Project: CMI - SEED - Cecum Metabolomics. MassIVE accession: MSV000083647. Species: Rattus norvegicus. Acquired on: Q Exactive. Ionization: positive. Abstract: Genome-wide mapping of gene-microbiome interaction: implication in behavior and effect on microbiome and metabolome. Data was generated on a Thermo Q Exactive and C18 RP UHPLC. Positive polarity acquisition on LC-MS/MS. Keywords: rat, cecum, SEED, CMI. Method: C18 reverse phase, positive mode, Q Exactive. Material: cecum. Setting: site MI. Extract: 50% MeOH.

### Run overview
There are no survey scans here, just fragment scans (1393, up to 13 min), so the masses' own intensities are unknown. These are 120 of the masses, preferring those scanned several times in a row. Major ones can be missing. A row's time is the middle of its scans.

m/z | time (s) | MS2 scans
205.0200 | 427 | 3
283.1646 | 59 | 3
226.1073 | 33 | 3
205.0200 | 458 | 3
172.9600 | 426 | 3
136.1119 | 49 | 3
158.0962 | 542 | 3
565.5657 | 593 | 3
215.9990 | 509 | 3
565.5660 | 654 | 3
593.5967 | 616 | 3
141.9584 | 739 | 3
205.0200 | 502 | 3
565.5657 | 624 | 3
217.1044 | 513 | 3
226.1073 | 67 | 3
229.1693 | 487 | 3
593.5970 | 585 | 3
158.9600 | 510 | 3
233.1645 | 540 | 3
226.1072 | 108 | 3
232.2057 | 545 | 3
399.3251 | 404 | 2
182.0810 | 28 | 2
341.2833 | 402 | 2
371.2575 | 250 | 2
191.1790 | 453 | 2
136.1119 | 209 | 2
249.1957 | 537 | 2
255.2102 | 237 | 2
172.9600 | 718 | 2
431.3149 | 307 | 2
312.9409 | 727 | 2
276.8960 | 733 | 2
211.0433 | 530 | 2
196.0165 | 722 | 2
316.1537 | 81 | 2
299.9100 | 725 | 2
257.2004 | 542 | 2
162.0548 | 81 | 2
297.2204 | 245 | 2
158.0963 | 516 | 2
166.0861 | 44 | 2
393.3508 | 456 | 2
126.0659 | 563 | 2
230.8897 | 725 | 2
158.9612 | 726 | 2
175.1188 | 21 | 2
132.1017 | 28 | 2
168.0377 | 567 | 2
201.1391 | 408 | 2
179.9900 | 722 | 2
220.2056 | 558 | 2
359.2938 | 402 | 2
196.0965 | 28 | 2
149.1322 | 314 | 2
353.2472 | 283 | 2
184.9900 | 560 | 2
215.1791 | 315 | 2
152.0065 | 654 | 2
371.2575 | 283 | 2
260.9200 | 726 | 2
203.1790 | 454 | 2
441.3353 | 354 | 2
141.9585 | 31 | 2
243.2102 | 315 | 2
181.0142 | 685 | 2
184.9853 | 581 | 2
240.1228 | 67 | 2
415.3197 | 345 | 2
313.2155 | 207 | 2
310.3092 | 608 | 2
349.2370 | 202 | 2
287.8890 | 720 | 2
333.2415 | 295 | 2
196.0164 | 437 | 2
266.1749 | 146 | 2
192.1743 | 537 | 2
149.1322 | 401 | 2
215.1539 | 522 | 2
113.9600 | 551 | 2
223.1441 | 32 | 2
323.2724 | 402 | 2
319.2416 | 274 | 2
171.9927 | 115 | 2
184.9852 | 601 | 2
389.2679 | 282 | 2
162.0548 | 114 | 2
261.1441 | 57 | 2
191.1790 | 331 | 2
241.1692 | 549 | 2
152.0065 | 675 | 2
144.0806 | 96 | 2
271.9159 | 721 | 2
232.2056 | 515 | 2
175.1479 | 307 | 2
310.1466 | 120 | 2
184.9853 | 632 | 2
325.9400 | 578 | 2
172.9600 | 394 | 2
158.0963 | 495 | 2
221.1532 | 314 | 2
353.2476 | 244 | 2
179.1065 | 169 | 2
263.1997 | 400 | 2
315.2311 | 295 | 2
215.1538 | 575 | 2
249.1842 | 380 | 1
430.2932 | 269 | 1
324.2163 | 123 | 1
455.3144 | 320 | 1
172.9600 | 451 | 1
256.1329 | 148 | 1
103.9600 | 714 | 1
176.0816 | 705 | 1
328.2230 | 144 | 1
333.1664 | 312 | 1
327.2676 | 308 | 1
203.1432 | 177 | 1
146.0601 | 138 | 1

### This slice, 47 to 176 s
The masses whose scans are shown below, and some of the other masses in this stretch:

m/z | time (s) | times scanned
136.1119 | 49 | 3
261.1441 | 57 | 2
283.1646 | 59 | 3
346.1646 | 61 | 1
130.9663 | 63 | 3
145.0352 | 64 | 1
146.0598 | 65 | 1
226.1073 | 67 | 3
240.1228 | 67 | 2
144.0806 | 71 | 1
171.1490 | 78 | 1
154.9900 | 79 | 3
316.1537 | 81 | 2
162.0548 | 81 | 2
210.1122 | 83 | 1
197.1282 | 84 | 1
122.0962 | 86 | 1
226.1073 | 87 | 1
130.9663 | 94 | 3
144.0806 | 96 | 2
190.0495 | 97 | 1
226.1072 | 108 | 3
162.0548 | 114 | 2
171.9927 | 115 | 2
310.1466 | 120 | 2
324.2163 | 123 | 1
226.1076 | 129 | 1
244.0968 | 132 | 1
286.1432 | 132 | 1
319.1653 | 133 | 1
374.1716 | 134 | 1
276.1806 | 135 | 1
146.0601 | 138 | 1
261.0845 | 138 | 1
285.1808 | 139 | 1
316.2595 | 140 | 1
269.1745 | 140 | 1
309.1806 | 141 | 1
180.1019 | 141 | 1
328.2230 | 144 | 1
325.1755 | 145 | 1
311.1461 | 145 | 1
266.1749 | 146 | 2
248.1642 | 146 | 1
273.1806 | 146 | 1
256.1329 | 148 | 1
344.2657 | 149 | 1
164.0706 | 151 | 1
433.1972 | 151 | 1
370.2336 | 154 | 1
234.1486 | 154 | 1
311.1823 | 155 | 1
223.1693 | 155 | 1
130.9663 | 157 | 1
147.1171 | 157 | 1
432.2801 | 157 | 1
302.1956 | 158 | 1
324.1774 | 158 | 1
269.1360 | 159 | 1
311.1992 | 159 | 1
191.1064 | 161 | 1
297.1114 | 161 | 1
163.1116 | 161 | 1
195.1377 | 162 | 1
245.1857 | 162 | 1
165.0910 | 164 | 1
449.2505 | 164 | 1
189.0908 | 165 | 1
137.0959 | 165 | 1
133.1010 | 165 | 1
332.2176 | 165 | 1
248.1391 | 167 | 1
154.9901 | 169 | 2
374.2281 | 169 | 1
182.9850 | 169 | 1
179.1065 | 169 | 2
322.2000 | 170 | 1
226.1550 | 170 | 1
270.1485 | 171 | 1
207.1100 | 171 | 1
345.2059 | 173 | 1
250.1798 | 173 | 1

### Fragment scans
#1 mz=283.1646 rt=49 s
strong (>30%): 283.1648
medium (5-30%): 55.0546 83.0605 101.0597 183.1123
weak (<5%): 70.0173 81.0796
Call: Tentative composition C14H23N2O4+.
Chance of each structure for C14H23N2O4 [M]+: Cc1n(CCCCC(=O)O)cc[n+]1CCCCC(=O)O (in silico): 16% | none of these: 84%
Fragment ions: 283.1648 precursor | 183.1123 C9H15N2O2+ | 101.0597 C5H9O2+ | 83.0605 C4H7N2+ | 55.0546 C4H7+

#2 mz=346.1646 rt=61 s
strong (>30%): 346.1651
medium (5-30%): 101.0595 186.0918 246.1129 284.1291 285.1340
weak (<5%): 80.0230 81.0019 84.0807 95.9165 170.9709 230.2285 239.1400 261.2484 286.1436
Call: Tentative composition C19H24NO5+. This scan alone may not settle the call.

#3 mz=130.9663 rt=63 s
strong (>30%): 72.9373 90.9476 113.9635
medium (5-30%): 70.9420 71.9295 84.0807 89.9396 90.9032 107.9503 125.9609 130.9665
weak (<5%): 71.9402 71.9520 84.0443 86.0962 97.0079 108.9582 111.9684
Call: Reads as inorganic or metal-containing ion.

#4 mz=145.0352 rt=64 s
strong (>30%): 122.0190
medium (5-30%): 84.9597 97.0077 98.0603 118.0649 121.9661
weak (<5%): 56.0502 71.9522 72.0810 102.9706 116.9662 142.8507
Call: No confident match or formula.

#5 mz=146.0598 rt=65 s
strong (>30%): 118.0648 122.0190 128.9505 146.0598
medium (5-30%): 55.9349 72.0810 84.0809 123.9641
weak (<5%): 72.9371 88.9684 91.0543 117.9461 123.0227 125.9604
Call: Ion formula C9H8NO+; adduct and structure open. This scan alone may not settle the call.

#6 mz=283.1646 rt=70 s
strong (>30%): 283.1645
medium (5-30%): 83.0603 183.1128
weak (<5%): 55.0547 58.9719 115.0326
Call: Tentative composition C14H23N2O4+. This scan alone may not settle the call.
Fragment ions: 283.1645 precursor | 183.1128 C9H15N2O2+ | 83.0603 C4H7N2+ | 55.0547 C4H7+

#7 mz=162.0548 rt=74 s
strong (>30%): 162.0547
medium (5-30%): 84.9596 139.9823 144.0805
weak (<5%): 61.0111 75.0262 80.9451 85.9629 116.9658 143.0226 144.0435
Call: Tentative composition C9H8NO2+. This scan alone may not settle the call.

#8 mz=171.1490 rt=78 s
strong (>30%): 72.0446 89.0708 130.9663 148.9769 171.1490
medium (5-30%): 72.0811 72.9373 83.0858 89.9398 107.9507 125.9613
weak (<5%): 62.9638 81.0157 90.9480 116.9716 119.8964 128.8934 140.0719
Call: Tentative composition C9H19N2O+. Some main peaks are unassigned, so the spectrum may be mixed.

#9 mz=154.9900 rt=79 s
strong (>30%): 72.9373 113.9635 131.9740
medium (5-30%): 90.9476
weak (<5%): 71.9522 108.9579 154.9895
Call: Reads as inorganic or metal-containing ion.

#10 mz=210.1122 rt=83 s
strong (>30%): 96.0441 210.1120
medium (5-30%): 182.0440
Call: Ion formula C11H16NO3+; adduct and structure open. This scan alone may not settle the call.
Fragment ions: 210.1120 precursor | 96.0441 C5H6NO+

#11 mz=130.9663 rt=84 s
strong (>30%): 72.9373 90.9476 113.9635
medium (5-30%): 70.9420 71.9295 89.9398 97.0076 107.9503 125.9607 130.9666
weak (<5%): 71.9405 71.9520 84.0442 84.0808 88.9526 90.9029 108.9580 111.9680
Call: Reads as inorganic or metal-containing ion.

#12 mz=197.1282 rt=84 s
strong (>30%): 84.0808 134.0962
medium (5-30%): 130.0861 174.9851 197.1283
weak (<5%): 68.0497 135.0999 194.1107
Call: [M+H]+ of C10H16N2O2, probably alpha-Amino-1H-pyrrole-1-hexanoic acid, NC(CCCCn1cccc1)C(=O)O.
Chance of each structure for C10H16N2O2 [M+H]+: alpha-Amino-1H-pyrrole-1-hexanoic acid, NC(CCCCn1cccc1)C(=O)O: 72% | none of these: 28%
Fragment ions: 197.1283 precursor | 134.0962 C9H12N+ (loss of CH5NO2) | 130.0861 C6H12NO2+ (piece *CCCCC(N)C(=O)O) | 84.0808 C5H10N+

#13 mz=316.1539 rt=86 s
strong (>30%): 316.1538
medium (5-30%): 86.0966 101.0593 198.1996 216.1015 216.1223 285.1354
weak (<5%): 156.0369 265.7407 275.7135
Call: Ion formula C18H22NO4+; adduct and structure open.
Fragment ions: 316.1538 precursor | 285.1354 C17H19NO3+• | 216.1223 C10H18NO4+ | 216.1015 C13H14NO2+ | 101.0593 C5H9O2+ | 86.0966 C5H12N+

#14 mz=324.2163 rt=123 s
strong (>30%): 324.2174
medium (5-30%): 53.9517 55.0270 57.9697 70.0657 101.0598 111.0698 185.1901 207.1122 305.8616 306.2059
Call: Ion formula C18H30NO4+; adduct and structure open.
Chance of each structure for C18H29NO4 [M+H]+: CCC(O)c1ccc(OCC(O)CN2CCCCC2)c(OC)c1: 15% | none of these: 85%
Fragment ions: 324.2174 precursor | 306.2059 C18H28NO3+ (loss of H2O) | 185.1901 C12H25O+ | 101.0598 C5H9O2+ | 70.0657 C4H8N+

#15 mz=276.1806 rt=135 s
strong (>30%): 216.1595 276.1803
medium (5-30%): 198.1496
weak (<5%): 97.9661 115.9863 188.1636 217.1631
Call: Ion C13H26NO5+, likely [M+H]+ of C13H25NO5; structure open.
Fragment ions: 276.1803 precursor | 216.1595 C11H22NO3+ (loss of C2H4O2)

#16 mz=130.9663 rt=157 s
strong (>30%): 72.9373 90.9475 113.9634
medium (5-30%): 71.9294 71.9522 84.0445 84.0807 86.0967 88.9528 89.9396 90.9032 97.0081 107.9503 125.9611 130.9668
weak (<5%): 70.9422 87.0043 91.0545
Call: Reads as inorganic or metal-containing ion.

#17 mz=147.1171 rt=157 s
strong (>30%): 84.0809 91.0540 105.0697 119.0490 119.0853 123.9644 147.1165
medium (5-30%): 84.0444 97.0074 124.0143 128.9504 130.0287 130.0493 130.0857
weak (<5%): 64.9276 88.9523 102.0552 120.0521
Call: Mass differences fit C2H4 to 119.0853, C3H6 to 105.0697, C4H8 to 91.0540. By mass alone: 119.0853 C9H11+, 105.0697 C8H9+, 91.0540 C7H7+. Commonly read as 91.0540 (benzyl or tropylium), though other structures fit.

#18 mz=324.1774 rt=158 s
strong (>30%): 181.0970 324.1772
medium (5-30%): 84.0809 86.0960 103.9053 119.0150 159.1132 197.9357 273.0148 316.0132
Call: Tentative composition C15H27NNaO5+. This ion alone may not settle the call.

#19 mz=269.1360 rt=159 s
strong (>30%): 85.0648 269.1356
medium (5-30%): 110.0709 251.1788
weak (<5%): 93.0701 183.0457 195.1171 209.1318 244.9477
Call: Tentative composition C12H22NaO5+. The call may need more than this one scan.
Fragment ions: 269.1356 precursor | 93.0701 C7H9+ | 85.0648 C5H9O+

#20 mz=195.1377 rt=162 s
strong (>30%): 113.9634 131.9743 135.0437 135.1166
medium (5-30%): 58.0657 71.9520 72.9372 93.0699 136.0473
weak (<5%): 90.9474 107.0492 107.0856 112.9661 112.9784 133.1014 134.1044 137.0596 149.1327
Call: Ion C12H19O2+, likely [M+H]+ of C12H18O2; structure open. Some main peaks are unassigned, so the spectrum may be mixed.

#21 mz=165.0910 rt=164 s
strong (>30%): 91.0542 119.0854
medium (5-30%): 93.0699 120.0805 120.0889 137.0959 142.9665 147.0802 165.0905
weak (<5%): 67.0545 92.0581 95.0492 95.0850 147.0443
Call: Mass differences fit CO to 137.0959, CH2O2 to 119.0854. Candidate ion formulas, none certain: C10H13O2+, score 0.92. Under C10H13O2+: assigned product ions: 147.0802 C10H11O+, 137.0959 C9H13O+, 119.0854 C9H11+, 93.0699 C7H9+, 91.0542 C7H7+.

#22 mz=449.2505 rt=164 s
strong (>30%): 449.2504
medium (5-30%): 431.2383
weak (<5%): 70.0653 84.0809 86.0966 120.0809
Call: By mass alone: 120.0809 C8H10N+, 86.0966 C5H12N+, 84.0809 C5H10N+, 70.0653 C4H8N+.

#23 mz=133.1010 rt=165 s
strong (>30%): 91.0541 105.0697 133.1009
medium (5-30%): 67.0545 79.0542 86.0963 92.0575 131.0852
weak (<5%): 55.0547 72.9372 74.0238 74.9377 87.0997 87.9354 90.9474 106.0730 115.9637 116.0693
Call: Mass differences fit C2H4 to 105.0697, C3H6 to 91.0541. By mass alone: 131.0852 C10H11+, 105.0697 C8H9+, 91.0541 C7H7+, 79.0542 C6H7+, 67.0545 C5H7+. Commonly read as 91.0541 (benzyl or tropylium), though other structures fit.

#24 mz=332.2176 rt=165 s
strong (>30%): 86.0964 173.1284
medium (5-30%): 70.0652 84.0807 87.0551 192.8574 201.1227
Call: Ion C15H30N3O5+, likely [M+H]+ of C15H29N3O5; structure open.
Chance of each structure for C15H29N3O5 [M+H]+: Ser-Ile-Ile, CCC(C)C(NC(=O)C(NC(=O)C(N)CO)C(C)CC)C(=O)O: 16% | Ser-Ile-Leu, CCC(C)C(NC(=O)C(N)CO)C(=O)NC(CC(C)C)C(=O)O: 10% | Ser-Leu-Leu, CC(C)CC(NC(=O)C(CC(C)C)NC(=O)C(N)CO)C(=O)O: 4% | Ser-Leu-Ile, CCC(C)C(NC(=O)C(CC(C)C)NC(=O)C(N)CO)C(=O)O: 4% | none of these: 66%
Fragment ions: 201.1227 C9H17N2O3+ | 173.1284 C8H17N2O2+ | 87.0551 C3H7N2O+ | 86.0964 C5H12N+ | 84.0807 C5H10N+ | 70.0652 C4H8N+

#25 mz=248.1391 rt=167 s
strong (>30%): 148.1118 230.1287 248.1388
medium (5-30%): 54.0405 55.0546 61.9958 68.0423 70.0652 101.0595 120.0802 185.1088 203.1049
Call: Tentative composition C13H18N3O2+. This scan alone may not settle the call.
Fragment ions: 248.1388 precursor | 230.1287 C13H16N3O+ (loss of H2O) | 148.1118 C10H14N+ | 120.0802 C8H10N+ | 101.0595 C5H9O2+ | 70.0652 C4H8N+ | 55.0546 C4H7+

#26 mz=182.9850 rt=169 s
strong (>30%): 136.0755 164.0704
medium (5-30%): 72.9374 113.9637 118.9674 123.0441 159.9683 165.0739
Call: Reads as inorganic or metal-containing ion. This scan alone may not settle the call.

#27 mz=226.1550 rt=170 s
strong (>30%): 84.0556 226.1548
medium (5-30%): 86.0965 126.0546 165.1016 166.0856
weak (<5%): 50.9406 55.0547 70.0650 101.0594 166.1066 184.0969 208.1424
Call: Tentative composition C11H20N3O2+. This ion alone may not settle the call.
Fragment ions: 226.1548 precursor | 166.0856 C9H12NO2+ (loss of C2H8N2) | 165.1016 C9H13N2O+ (loss of C2H7NO) | 126.0546 C6H8NO2+ | 101.0594 C5H9O2+ | 86.0965 C5H12N+ | 84.0556 C3H6N3+

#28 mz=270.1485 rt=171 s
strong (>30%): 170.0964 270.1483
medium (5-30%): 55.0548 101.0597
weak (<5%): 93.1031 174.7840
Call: Ion C17H20NO2+, likely [M]+ of C17H20NO2; structure open.
Chance of each structure for C17H20NO2 [M]+: O=C(O)CCCC[n+]1ccc(Cc2ccccc2)cc1 (in silico): 9% | O=C(O)CCCC[n+]1cccc(Cc2ccccc2)c1 (in silico): 8% | none of these: 83%
Fragment ions: 270.1483 precursor | 170.0964 C12H12N+ | 101.0597 C5H9O2+ | 55.0548 C4H7+

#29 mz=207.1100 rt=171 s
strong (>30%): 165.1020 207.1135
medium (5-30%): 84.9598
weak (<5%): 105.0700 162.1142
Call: Ion C11H15N2O2+, likely [M+H]+ of C11H14N2O2; structure open.
Fragment ions: 207.1135 precursor | 165.1020 C9H13N2O+ (loss of C2H2O)

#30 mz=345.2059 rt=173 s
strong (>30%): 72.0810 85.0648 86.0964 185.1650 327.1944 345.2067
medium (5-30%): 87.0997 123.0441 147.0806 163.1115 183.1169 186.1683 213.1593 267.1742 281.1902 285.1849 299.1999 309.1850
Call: Mass differences fit H2O to 327.1944. By mass alone: 163.1115 C11H15O+, 123.0441 C7H7O2+, 86.0964 C5H12N+, 85.0648 C5H9O+, 72.0810 C4H10N+. Commonly read as 86.0964 (leucine or isoleucine immonium), though other structures fit.

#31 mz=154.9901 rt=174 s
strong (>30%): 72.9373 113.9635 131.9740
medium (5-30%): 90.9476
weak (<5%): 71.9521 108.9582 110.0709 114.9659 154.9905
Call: Reads as inorganic or metal-containing ion.

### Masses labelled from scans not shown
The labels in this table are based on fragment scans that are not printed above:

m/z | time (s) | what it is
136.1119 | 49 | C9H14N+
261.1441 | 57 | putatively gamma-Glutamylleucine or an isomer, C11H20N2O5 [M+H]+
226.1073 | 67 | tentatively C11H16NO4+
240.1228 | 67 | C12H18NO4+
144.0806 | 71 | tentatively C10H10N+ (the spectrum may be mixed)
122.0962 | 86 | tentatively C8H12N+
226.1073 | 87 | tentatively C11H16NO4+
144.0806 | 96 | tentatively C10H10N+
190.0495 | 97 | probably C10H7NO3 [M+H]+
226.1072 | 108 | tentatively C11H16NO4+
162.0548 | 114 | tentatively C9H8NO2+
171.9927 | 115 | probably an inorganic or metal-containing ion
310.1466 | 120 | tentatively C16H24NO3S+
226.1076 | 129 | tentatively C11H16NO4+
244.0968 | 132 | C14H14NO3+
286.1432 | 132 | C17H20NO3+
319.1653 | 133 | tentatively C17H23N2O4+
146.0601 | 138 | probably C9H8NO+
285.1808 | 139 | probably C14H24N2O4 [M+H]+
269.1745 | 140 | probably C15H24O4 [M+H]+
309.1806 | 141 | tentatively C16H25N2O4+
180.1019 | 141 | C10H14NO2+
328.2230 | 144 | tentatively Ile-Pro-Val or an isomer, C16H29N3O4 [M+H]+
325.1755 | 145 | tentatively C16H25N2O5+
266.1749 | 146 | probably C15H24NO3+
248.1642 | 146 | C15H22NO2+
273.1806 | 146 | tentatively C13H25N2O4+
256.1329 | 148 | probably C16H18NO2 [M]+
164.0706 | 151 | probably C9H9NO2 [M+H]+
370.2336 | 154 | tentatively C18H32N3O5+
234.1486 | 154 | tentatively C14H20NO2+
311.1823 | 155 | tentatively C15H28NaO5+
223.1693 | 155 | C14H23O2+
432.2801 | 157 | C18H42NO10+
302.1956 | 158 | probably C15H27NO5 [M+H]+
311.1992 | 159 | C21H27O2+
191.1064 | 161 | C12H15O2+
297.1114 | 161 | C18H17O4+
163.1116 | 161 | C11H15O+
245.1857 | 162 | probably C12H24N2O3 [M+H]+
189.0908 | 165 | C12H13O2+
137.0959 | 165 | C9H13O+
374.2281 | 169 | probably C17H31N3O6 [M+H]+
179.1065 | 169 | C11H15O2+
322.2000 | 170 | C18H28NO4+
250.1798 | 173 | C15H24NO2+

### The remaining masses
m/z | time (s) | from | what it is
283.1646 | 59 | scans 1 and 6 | tentatively C14H23N2O4+
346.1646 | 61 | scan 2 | tentatively C19H24NO5+
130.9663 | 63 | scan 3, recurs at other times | probably an inorganic or metal-containing ion (perhaps background, or a peak's tail)
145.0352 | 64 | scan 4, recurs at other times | not assigned (perhaps background, or a peak's tail)
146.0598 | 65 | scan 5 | probably C9H8NO+
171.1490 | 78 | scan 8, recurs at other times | tentatively C9H19N2O+ (the spectrum may be mixed) (perhaps background, or a peak's tail)
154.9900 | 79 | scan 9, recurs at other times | probably an inorganic or metal-containing ion (perhaps background, or a peak's tail)
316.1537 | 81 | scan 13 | C18H22NO4+
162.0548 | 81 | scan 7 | tentatively C9H8NO2+
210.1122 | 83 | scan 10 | probably C11H16NO3+
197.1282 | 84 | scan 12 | likely alpha-Amino-1H-pyrrole-1-hexanoic acid, C10H16N2O2 [M+H]+
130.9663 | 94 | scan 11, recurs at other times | probably an inorganic or metal-containing ion (perhaps background, or a peak's tail)
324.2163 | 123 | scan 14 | C18H30NO4+
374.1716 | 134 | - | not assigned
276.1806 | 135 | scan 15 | probably C13H25NO5 [M+H]+
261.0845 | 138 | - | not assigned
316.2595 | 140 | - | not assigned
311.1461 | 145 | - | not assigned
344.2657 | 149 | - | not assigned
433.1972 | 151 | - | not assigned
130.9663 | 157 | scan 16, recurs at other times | probably an inorganic or metal-containing ion (perhaps background, or a peak's tail)
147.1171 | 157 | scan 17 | not assigned
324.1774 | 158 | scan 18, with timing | probably [M+Na]+ of the molecule that gives 302.1956 (C15H27NO5)
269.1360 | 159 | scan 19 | tentatively C12H22NaO5+
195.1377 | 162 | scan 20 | probably C12H18O2 [M+H]+ (the spectrum may be mixed)
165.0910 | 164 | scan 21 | not assigned
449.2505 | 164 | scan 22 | not assigned
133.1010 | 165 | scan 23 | not assigned
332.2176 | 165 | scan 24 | probably C15H29N3O5 [M+H]+
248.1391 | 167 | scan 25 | tentatively C13H18N3O2+
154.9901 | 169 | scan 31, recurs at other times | probably an inorganic or metal-containing ion (perhaps background, or a peak's tail)
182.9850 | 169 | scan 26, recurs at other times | probably an inorganic or metal-containing ion (perhaps background, or a peak's tail)
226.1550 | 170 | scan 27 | tentatively C11H20N3O2+
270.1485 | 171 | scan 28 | probably C17H20NO2 [M]+
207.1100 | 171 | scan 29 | probably C11H14N2O2 [M+H]+
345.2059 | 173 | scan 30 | not assigned

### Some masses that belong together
- At 158 s, 2 masses probably come from one molecule, C15H27NO5: 302.1956 [M+H]+ and 324.1774 [M+Na]+.